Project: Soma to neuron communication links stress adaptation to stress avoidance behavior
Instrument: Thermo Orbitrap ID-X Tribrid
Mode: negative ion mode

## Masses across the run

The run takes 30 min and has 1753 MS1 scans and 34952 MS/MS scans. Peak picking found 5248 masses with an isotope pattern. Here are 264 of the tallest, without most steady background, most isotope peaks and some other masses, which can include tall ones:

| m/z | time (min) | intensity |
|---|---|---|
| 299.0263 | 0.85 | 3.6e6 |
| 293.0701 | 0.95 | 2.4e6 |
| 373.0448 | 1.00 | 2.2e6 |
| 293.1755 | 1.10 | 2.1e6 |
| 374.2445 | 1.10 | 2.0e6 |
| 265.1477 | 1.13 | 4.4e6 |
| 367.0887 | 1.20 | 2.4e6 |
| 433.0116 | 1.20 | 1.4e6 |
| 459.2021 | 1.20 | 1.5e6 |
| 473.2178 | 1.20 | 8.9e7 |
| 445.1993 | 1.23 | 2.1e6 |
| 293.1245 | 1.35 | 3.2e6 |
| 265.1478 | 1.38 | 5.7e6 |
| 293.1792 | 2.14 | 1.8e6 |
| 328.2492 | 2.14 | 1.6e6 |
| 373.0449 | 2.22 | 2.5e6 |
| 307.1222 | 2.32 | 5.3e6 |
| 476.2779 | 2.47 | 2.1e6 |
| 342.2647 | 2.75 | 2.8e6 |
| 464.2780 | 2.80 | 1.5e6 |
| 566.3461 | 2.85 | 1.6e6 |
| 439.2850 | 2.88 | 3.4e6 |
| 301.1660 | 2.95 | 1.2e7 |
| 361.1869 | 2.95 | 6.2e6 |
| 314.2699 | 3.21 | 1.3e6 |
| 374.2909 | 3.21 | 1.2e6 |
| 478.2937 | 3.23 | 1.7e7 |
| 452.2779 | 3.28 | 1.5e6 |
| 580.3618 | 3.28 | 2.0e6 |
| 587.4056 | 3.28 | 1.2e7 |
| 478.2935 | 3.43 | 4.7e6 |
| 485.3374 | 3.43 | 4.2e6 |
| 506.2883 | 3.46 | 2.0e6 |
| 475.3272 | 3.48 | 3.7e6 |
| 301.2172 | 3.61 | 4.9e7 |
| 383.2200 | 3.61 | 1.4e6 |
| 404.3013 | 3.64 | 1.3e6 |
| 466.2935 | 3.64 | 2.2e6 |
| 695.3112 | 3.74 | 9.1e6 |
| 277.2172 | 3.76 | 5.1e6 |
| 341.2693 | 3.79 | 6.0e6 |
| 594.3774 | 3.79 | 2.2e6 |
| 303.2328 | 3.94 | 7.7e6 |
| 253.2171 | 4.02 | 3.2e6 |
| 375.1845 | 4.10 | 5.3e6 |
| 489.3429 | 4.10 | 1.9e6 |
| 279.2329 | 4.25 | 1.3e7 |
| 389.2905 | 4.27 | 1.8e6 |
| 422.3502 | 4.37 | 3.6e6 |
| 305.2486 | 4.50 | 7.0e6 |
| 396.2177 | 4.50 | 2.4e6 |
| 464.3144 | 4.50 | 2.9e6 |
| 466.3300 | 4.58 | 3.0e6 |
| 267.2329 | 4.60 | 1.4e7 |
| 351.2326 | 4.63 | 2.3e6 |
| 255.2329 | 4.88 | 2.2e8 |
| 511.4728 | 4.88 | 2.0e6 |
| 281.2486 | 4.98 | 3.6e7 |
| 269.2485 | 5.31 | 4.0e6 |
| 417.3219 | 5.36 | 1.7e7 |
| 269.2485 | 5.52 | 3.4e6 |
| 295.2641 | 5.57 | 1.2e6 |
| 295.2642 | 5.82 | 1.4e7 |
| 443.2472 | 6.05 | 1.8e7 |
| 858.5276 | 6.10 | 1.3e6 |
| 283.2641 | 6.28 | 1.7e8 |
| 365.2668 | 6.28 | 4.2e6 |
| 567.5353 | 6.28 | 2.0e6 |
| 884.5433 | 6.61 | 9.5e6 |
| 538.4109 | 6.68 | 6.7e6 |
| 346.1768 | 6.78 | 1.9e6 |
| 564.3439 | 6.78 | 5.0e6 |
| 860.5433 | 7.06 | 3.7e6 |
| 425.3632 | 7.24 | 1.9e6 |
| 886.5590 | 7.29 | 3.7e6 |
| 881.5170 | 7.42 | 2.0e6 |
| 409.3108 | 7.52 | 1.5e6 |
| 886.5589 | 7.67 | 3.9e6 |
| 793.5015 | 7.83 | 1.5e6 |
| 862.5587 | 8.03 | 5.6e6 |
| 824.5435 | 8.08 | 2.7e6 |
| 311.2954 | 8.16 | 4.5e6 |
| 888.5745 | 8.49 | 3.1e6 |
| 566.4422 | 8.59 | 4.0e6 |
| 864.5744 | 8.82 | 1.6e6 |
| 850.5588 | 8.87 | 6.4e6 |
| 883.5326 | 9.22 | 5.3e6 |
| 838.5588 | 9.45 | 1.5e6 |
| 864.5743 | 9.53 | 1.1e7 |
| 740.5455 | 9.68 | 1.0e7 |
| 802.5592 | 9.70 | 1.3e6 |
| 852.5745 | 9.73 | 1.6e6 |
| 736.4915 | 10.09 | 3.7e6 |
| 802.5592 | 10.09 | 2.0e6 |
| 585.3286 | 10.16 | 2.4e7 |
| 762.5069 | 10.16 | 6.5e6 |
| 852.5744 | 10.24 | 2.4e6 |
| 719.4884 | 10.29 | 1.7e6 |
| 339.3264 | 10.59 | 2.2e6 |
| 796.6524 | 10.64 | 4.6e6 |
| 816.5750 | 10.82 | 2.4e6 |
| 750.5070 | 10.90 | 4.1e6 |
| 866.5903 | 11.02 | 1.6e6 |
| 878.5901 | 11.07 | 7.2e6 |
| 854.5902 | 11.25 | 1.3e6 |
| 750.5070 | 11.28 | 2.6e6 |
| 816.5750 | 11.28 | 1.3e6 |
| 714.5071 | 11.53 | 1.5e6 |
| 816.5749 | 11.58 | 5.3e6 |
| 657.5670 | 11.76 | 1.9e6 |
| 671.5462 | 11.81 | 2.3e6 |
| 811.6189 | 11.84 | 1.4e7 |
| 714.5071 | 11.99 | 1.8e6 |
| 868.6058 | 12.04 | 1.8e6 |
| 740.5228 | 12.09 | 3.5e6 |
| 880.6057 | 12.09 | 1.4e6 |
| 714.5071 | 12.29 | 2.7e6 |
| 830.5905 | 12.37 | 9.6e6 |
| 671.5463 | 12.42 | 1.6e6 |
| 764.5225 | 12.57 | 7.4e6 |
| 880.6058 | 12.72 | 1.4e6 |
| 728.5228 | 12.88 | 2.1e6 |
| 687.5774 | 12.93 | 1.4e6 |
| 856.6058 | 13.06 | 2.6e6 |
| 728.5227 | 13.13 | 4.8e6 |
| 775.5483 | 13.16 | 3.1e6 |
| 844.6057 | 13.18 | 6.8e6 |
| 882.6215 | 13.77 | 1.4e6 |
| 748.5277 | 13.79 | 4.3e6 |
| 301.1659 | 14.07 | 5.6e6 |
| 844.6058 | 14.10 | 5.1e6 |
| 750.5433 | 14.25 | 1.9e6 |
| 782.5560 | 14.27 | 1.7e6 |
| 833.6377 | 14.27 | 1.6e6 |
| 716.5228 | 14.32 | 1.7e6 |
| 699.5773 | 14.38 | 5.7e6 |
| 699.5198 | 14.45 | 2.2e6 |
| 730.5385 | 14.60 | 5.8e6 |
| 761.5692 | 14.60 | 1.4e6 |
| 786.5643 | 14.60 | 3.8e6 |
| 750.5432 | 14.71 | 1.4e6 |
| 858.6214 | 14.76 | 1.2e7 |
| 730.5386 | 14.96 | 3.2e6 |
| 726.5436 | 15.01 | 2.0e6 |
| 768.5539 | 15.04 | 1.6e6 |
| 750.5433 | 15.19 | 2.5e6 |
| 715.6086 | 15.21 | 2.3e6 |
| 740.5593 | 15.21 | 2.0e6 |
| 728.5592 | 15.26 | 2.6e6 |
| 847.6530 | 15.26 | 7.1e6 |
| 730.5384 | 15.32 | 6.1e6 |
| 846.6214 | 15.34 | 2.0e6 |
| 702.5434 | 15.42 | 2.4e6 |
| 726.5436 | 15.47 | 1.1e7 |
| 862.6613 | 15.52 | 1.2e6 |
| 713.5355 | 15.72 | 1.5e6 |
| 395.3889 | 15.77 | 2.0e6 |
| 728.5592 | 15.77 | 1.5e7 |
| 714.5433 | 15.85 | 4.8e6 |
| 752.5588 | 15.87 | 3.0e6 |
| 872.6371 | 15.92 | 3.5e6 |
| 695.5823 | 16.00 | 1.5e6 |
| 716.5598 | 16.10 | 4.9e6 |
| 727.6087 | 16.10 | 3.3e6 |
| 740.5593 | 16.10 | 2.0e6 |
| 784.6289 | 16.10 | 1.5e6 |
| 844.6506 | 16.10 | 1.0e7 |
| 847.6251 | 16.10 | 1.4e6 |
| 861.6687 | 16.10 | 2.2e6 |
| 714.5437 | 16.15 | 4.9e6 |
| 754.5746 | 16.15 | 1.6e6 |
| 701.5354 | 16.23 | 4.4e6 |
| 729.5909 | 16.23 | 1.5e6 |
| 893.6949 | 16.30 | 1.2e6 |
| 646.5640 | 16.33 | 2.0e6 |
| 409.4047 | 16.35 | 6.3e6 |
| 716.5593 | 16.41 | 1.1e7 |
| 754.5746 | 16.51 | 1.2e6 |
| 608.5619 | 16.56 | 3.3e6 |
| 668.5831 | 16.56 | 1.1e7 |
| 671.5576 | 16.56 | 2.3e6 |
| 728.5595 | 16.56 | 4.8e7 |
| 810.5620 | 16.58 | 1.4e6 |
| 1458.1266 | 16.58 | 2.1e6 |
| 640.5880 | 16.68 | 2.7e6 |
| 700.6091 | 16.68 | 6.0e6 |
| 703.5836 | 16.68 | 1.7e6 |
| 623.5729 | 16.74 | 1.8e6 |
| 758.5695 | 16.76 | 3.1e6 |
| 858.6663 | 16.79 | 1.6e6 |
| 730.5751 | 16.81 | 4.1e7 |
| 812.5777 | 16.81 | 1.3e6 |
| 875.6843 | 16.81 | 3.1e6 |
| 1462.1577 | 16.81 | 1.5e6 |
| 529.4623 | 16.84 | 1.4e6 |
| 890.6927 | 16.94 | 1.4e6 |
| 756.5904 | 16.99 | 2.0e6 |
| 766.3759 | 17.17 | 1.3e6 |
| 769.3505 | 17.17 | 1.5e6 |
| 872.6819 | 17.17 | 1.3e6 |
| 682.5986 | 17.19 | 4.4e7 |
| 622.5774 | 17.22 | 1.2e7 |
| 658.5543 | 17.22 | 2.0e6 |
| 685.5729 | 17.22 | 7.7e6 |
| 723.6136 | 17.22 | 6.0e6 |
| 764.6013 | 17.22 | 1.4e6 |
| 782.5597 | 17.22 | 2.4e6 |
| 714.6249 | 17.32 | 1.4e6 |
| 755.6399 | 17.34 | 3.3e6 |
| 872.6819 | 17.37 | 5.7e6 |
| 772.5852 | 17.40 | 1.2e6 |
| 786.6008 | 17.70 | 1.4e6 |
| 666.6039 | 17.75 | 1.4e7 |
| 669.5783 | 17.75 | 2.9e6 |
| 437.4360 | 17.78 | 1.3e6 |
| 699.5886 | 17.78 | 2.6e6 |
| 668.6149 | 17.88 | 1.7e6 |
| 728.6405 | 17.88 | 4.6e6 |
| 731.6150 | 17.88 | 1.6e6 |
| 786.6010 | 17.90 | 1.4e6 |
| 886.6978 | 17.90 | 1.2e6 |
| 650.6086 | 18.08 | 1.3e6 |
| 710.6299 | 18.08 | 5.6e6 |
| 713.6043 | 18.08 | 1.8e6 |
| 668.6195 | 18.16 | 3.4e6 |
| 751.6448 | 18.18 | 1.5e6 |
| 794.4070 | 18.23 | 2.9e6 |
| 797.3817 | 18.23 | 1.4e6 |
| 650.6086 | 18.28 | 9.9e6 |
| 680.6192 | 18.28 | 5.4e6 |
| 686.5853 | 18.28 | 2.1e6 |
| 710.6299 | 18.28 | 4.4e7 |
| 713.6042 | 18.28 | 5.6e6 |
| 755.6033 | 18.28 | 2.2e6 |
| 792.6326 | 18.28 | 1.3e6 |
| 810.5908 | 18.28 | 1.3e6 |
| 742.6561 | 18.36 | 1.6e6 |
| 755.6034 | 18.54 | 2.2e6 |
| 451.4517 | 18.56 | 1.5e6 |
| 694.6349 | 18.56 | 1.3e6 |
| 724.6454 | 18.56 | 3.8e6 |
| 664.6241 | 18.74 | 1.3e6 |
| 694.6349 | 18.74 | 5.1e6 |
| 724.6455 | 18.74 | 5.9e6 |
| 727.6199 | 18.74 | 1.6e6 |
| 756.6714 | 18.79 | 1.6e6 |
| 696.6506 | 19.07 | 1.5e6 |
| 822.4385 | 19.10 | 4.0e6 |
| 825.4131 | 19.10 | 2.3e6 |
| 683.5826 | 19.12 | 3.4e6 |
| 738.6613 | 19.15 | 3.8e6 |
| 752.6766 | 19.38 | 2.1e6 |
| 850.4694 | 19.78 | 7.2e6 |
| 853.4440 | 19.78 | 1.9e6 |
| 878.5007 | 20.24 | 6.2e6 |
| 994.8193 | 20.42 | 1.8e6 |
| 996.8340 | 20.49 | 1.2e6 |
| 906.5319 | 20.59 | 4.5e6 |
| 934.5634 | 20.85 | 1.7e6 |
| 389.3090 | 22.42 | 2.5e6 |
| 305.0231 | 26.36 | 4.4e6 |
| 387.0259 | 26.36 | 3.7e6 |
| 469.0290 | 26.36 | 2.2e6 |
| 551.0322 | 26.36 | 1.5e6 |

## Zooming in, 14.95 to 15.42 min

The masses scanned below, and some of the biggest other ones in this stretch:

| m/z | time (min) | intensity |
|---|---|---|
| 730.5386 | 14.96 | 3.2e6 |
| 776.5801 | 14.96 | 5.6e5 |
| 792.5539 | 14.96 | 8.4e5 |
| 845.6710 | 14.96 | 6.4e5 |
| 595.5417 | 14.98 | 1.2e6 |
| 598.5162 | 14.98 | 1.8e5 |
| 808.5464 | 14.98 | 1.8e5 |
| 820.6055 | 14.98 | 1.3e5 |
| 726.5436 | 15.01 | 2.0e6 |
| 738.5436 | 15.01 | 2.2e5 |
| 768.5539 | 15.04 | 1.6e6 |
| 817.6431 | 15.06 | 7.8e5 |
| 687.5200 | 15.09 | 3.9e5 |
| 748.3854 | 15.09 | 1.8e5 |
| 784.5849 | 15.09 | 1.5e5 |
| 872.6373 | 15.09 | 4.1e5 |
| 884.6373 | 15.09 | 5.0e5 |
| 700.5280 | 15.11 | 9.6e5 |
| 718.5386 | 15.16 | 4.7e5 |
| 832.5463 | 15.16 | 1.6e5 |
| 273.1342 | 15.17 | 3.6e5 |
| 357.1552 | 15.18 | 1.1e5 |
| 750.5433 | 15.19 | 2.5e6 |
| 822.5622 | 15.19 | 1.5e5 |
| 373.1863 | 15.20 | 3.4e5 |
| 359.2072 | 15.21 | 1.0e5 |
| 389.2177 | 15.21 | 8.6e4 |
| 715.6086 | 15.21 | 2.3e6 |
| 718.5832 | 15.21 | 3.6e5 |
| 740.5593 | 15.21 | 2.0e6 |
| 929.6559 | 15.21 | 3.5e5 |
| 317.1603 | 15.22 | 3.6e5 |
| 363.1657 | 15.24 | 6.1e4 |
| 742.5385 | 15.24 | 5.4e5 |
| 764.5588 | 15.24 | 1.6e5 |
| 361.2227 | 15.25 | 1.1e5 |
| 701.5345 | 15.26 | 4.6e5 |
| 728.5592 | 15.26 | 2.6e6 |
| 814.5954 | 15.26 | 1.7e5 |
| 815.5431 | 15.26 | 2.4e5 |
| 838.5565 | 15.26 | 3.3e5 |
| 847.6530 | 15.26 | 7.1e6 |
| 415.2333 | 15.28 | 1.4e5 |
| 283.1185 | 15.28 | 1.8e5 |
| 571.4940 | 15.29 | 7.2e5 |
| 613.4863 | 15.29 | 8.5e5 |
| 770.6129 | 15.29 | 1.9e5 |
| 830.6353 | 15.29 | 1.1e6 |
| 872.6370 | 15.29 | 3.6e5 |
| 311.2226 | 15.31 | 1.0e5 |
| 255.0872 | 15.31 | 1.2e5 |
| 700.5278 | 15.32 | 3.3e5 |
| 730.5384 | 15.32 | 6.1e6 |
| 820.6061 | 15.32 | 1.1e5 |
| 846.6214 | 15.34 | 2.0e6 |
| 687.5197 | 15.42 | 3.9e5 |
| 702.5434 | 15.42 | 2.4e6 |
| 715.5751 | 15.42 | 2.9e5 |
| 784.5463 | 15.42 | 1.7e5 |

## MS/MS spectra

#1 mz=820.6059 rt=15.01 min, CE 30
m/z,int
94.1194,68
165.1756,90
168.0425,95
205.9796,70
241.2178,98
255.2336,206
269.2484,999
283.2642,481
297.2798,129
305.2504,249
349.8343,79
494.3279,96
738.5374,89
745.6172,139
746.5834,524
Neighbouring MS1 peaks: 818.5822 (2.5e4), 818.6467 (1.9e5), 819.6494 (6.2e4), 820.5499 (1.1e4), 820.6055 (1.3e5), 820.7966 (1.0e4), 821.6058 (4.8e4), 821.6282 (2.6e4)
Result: Likely formula C42H84NO8P ([M+CH3COO]-, ion C44H87NO10P-). Likely class: Glycerophospholipids.
Fragment ions:
  297.2798 = C19H37O2-
  283.2642 = C18H35O2-
  269.2484 = C17H33O2-
  255.2336 = C16H31O2-
  241.2178 = C15H29O2-
  168.0425 = C4H11NO4P-

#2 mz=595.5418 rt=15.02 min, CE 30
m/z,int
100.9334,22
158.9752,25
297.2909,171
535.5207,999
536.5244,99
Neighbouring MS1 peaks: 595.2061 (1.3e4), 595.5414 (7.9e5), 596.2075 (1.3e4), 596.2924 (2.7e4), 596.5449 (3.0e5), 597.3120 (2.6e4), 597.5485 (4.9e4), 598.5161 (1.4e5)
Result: Likely formula C34H68N2O2 ([M+CH3COO]-, ion C36H71N2O4-). Likely class: Fatty Acyls.
Fragment ions:
  535.5207 = C34H67N2O2- (C2H4O2 lost)
  297.2909 = C18H37N2O-
Possible structures for C34H68N2O2 [M+CH3COO]- (probability):
  N-[2-(hexadecanoylamino)ethyl]hexadecanamide, CCCCCCCCCCCCCCCC(=O)NCCNC(=O)CCCCCCCCCCCCCCC, p=50%
  N-[4-(tetradecanoylamino)butyl]hexadecanamide, CCCCCCCCCCCCCCCC(=O)NCCCCNC(=O)CCCCCCCCCCCCC, p=5%
  other, p=45%

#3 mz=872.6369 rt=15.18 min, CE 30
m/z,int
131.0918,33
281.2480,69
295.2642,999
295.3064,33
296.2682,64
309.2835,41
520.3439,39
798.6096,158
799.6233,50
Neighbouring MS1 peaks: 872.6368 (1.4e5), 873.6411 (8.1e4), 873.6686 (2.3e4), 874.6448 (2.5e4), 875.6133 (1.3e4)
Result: Likely formula C46H88NO8P ([M+CH3COO]-, ion C48H91NO10P-). Likely class: Glycerophospholipids.
Fragment ions:
  799.6233 = C46H88O8P- (C2H3NO2 lost)
  295.2642 = C19H35O2-
  281.2480 = C18H33O2-

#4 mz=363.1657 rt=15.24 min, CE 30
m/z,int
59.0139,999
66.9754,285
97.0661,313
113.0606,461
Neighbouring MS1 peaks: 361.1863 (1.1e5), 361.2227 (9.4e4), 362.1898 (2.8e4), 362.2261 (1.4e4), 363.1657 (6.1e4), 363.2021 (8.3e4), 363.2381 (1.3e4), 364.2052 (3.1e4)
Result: Tentative composition C16H27O9-. The spectrum may be mixed.
Fragment ions:
  113.0606 = C6H9O2-
  97.0661 = C6H9O-
  59.0139 = C2H3O2-

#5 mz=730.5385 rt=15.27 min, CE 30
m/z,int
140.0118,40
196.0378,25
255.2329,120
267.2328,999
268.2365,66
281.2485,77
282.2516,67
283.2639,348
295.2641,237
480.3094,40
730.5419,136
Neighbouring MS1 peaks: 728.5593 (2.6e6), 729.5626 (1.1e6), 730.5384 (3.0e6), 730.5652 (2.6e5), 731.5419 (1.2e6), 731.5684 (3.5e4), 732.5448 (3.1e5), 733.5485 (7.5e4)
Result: PE 35:1, C40H78NO8P, [M-H]-; phosphatidylethanolamine by its class-specific fragments. Sum composition; the individual chains are not resolved.
Fragment ions:
  730.5419 = C40H77NO8P- (precursor)
  480.3094 = C23H47NO7P-
  295.2641 = C19H35O2-
  283.2639 = C18H35O2-
  281.2485 = C18H33O2-
  267.2328 = C17H31O2-
  255.2329 = C16H31O2-
  140.0118 = C2H7NO4P-

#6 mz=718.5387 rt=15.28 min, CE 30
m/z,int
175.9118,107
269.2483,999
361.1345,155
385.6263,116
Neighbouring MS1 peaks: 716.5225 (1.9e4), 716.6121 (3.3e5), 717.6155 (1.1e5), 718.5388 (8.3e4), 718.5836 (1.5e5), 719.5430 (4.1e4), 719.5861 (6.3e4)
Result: Likely the lipid PE 34:0 (C39H78NO8P, [M-H]-). The spectrum may be mixed.
Fragment ions:
  269.2483 = C17H33O2-

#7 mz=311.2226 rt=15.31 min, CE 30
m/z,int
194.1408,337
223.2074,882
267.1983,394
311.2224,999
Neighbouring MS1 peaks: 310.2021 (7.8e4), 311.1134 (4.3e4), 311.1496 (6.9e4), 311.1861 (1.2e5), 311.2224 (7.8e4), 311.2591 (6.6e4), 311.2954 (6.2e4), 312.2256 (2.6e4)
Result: Ion formula C18H31O4-; adduct and structure open.
Fragment ions:
  311.2224 = C18H31O4- (precursor)
  223.2074 = C15H27O- (C3H4O3 lost)

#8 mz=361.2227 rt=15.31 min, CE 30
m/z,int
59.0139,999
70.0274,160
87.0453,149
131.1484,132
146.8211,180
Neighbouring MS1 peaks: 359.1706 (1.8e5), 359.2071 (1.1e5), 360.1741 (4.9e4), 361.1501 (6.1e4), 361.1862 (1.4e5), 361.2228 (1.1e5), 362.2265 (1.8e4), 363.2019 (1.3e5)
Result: Ion formula C18H33O7-; adduct and structure open.
Fragment ions:
  87.0453 = C4H7O2-
  59.0139 = C2H3O2-

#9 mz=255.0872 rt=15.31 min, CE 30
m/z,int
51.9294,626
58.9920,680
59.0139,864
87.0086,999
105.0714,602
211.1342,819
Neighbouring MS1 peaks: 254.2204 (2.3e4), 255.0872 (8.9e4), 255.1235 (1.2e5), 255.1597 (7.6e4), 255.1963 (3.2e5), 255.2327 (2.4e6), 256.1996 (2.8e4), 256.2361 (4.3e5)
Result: Ion formula C12H15O6-; adduct and structure open.
Fragment ions:
  105.0714 = C8H9-
  87.0086 = C3H3O3-
  59.0139 = C2H3O2-

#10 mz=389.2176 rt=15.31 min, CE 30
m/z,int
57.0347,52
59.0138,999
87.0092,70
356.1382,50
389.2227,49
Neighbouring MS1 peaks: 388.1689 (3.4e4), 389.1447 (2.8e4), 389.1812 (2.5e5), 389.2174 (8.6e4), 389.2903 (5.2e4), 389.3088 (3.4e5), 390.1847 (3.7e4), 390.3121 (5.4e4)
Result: Ion formula C19H33O8-; adduct and structure open.
Fragment ions:
  87.0092 = C3H3O3-
  59.0138 = C2H3O2-
  57.0347 = C3H5O-

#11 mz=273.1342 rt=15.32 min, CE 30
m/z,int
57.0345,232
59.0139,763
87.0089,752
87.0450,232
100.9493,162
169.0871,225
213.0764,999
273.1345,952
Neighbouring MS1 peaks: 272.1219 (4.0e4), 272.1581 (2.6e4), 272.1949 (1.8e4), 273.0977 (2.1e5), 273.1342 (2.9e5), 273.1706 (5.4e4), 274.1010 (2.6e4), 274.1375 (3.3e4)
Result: Ion formula C13H21O6-; adduct and structure open.
Fragment ions:
  273.1345 = C13H21O6- (precursor)
  213.0764 = C10H13O5- (C3H8O lost)
  169.0871 = C9H13O3-
  87.0450 = C4H7O2-
  87.0089 = C3H3O3-
  59.0139 = C2H3O2-
  57.0345 = C3H5O-

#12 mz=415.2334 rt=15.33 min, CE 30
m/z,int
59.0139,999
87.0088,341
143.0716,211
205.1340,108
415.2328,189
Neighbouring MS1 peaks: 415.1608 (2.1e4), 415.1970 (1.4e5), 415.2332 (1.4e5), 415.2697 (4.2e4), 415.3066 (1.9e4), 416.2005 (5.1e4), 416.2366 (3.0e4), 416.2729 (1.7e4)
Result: Ion formula C21H35O8-; adduct and structure open.
Fragment ions:
  415.2328 = C21H35O8- (precursor)
  143.0716 = C7H11O3-
  87.0088 = C3H3O3-
  59.0139 = C2H3O2-

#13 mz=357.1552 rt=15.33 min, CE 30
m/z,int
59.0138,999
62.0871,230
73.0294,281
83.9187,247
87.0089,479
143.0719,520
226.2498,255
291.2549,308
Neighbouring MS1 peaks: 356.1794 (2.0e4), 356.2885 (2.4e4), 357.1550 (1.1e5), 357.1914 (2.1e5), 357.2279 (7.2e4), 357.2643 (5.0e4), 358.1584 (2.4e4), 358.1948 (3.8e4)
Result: Ion formula C17H25O8-; adduct and structure open.
Fragment ions:
  143.0719 = C7H11O3-
  87.0089 = C3H3O3-
  73.0294 = C3H5O2-
  59.0138 = C2H3O2-

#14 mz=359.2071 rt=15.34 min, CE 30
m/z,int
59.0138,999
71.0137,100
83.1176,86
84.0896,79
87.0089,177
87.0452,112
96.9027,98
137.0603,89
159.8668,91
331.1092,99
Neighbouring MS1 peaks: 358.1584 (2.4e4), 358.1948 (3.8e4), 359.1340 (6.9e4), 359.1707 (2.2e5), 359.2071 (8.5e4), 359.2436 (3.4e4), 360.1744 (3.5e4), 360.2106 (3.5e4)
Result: Ion formula C18H31O7-; adduct and structure open.
Fragment ions:
  137.0603 = C8H9O2-
  87.0452 = C4H7O2-
  87.0089 = C3H3O3-
  71.0137 = C3H3O2-
  59.0138 = C2H3O2-

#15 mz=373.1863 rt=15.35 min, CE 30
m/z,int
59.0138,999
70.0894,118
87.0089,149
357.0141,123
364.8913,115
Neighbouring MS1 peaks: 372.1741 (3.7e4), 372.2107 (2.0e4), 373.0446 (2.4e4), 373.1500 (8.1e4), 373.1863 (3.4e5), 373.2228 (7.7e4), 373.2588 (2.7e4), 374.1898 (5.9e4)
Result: Ion formula C18H29O8-; adduct and structure open.
Fragment ions:
  87.0089 = C3H3O3-
  59.0138 = C2H3O2-

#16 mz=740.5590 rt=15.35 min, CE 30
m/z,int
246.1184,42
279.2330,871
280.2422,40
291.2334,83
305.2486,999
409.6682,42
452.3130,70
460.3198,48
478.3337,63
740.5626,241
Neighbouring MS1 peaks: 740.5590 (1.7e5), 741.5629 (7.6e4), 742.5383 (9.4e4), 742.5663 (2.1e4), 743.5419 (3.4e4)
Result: Likely formula C42H80NO7P ([M-H]-, ion C42H79NO7P-). Likely class: Glycerophospholipids.
Fragment ions:
  740.5626 = C42H79NO7P- (precursor)
  460.3198 = C24H47NO5P-
  305.2486 = C20H33O2-
  291.2334 = C19H31O2-
  279.2330 = C18H31O2-

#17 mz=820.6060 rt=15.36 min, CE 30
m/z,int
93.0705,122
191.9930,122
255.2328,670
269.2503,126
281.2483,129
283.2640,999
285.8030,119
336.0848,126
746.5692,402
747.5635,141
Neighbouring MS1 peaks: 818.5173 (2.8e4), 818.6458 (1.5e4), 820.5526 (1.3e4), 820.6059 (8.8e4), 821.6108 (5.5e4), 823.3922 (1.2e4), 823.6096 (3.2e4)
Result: Level 3: PC 16:0_18:0 | C42H84NO8P | [M+CH3COO]-. Branching and the place of the chain on the backbone are not determined.
Fragment ions:
  746.5692 = C41H81NO8P- (C3H6O2 lost)
  336.0848 = C12H19NO8P-
  283.2640 = C18H35O2-
  281.2483 = C18H33O2-
  255.2328 = C16H31O2-
  93.0705 = C7H9-

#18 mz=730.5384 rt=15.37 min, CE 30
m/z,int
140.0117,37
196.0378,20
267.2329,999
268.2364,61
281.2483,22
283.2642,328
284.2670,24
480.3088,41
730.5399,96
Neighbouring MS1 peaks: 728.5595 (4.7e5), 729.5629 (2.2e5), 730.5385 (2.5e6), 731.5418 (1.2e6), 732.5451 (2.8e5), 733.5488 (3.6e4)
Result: Level 3: PE 17:1_18:0 | C40H78NO8P | [M-H]-. Double-bond positions are not determined.
Fragment ions:
  730.5399 = C40H77NO8P- (precursor)
  480.3088 = C23H47NO7P-
  283.2642 = C18H35O2-
  267.2329 = C17H31O2-

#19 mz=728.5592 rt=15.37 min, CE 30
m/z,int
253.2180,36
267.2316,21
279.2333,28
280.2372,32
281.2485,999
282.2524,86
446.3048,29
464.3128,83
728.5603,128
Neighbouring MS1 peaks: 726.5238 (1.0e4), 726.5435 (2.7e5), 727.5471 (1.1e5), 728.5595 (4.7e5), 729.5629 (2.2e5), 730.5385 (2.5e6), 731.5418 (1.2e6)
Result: Likely formula C41H80NO7P ([M-H]-, ion C41H79NO7P-). Likely class: Glycerophospholipids.
Fragment ions:
  728.5603 = C41H79NO7P- (precursor)
  281.2485 = C18H33O2-

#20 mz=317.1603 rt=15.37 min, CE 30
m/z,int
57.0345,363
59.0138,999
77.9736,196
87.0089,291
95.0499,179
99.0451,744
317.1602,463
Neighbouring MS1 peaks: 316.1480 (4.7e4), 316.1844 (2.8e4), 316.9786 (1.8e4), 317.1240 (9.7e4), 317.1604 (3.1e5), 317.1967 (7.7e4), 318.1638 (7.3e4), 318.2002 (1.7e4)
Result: Ion formula C15H25O7-; adduct and structure open.
Fragment ions:
  317.1602 = C15H25O7- (precursor)
  99.0451 = C5H7O2-
  95.0499 = C6H7O-
  87.0089 = C3H3O3-
  59.0138 = C2H3O2-
  57.0345 = C3H5O-

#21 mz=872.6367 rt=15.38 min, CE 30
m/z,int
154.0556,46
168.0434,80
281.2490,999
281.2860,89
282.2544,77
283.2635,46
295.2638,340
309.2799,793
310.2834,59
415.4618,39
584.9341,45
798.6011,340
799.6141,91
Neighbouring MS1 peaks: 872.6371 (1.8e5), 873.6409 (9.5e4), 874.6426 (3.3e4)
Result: phosphatidylcholine; PC 38:2; C46H88NO8P; [M+CH3COO]-.
Fragment ions:
  798.6011 = C45H85NO8P- (C3H6O2 lost)
  309.2799 = C20H37O2-
  295.2638 = C19H35O2-
  283.2635 = C18H35O2-
  281.2490 = C18H33O2-
  168.0434 = C4H11NO4P-

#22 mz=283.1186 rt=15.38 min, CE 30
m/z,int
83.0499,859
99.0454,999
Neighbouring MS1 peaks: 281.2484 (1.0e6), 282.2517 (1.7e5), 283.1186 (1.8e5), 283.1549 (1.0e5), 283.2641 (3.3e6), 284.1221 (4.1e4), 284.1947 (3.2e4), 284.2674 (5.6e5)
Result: Ion formula C14H19O6-; adduct and structure open.
Fragment ions:
  99.0454 = C5H7O2-
  83.0499 = C5H7O-

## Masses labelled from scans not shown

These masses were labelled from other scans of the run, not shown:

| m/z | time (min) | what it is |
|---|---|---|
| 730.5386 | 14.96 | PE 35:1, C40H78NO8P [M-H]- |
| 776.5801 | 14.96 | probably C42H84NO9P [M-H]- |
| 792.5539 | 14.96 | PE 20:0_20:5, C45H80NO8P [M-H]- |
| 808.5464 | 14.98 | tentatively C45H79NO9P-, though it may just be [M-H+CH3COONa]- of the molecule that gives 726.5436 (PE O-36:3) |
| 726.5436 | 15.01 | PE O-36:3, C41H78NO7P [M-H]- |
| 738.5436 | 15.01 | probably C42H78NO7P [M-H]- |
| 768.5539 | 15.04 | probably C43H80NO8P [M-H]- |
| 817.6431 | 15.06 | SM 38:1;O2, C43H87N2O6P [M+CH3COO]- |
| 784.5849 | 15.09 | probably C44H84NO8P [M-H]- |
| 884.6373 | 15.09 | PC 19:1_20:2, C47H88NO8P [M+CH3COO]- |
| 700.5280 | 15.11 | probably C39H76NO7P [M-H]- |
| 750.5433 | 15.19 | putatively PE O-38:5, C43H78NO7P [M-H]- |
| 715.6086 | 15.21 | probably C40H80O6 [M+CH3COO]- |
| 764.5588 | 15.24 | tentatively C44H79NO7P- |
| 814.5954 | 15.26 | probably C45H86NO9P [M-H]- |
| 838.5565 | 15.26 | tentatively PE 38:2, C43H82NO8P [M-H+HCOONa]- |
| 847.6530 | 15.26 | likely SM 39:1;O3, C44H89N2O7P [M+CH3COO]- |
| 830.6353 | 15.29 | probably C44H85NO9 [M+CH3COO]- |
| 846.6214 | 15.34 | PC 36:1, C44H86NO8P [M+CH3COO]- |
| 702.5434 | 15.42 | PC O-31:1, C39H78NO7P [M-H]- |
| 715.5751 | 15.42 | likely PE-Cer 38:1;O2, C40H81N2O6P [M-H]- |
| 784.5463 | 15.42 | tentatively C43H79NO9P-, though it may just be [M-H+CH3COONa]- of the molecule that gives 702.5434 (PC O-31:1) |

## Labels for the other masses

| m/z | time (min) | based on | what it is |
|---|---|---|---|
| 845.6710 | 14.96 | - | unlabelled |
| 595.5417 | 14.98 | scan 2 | probably C34H68N2O2 [M+CH3COO]- |
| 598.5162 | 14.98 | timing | probably [M+NO3]- of the molecule that gives 595.5417 (C34H68N2O2) |
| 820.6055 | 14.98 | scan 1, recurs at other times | probably C42H84NO8P [M+CH3COO]- (perhaps background, or a peak's tail) |
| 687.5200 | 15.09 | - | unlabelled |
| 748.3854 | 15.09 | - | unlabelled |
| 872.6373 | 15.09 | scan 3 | probably C46H88NO8P [M+CH3COO]- |
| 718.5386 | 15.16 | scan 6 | likely PE 34:0, C39H78NO8P [M-H]- (the spectrum may be mixed) |
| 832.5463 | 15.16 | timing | probably [M-H+CH3COONa]- of the molecule that gives 750.5433 (putatively PE O-38:5) |
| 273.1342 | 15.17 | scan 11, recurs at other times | C13H21O6- (perhaps background, or a peak's tail) |
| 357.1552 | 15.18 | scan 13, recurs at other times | C17H25O8- (perhaps background, or a peak's tail) |
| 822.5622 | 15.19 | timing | probably [M-H+CH3COONa]- of the molecule that gives 740.5593 (C42H80NO7P) |
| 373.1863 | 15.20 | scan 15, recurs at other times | C18H29O8- (perhaps background, or a peak's tail) |
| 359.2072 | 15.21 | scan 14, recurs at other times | C18H31O7- (perhaps background, or a peak's tail) |
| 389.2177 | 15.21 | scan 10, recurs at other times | C19H33O8- (perhaps background, or a peak's tail) |
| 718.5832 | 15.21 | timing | probably [M+NO3]- of the molecule that gives 715.6086 (C40H80O6) |
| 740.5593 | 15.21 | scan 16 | probably C42H80NO7P [M-H]- |
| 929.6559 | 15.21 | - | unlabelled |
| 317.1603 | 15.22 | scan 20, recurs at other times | C15H25O7- (perhaps background, or a peak's tail) |
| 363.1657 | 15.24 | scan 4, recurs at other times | tentatively C16H27O9- (the spectrum may be mixed) (perhaps background, or a peak's tail) |
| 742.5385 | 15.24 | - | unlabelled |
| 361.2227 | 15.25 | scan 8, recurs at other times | C18H33O7- (perhaps background, or a peak's tail) |
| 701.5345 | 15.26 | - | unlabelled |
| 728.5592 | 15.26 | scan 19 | probably C41H80NO7P [M-H]- |
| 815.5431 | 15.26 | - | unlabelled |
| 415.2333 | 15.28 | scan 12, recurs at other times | C21H35O8- (perhaps background, or a peak's tail) |
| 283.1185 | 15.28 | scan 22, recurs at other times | C14H19O6- (perhaps background, or a peak's tail) |
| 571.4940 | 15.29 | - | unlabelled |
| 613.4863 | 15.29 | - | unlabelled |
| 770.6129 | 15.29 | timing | probably [M-H]- of the molecule that gives 830.6353 (C44H85NO9) |
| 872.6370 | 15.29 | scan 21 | PC 38:2, C46H88NO8P [M+CH3COO]- |
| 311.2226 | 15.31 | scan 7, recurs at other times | C18H31O4- (perhaps background, or a peak's tail) |
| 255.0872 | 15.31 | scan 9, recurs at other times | C12H15O6- (perhaps background, or a peak's tail) |
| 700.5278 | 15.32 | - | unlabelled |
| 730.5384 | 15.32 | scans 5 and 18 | PE 35:1, C40H78NO8P [M-H]- |
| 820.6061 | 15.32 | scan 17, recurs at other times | PC 16:0_18:0, C42H84NO8P [M+CH3COO]- (perhaps background, or a peak's tail) |
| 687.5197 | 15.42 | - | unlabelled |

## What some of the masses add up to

- At 14.98 min, 2 masses probably come from one molecule, C34H68N2O2: 595.5417 [M+CH3COO]- and 598.5162 [M+NO3]-.
- At 15.19 min, 2 masses probably come from one molecule, putatively PE O-38:5 (C43H78NO7P): 750.5433 [M-H]- and 832.5463 [M-H+CH3COONa]-.
- At 15.21 min, 2 masses probably come from one molecule, C42H80NO7P: 740.5593 [M-H]- and 822.5622 [M-H+CH3COONa]-.
- At 15.21 min, 2 masses probably come from one molecule, C40H80O6: 715.6086 [M+CH3COO]- and 718.5832 [M+NO3]-.
- At 15.29 min, 2 masses probably come from one molecule, C44H85NO9: 830.6353 [M+CH3COO]- and 770.6129 [M-H]-.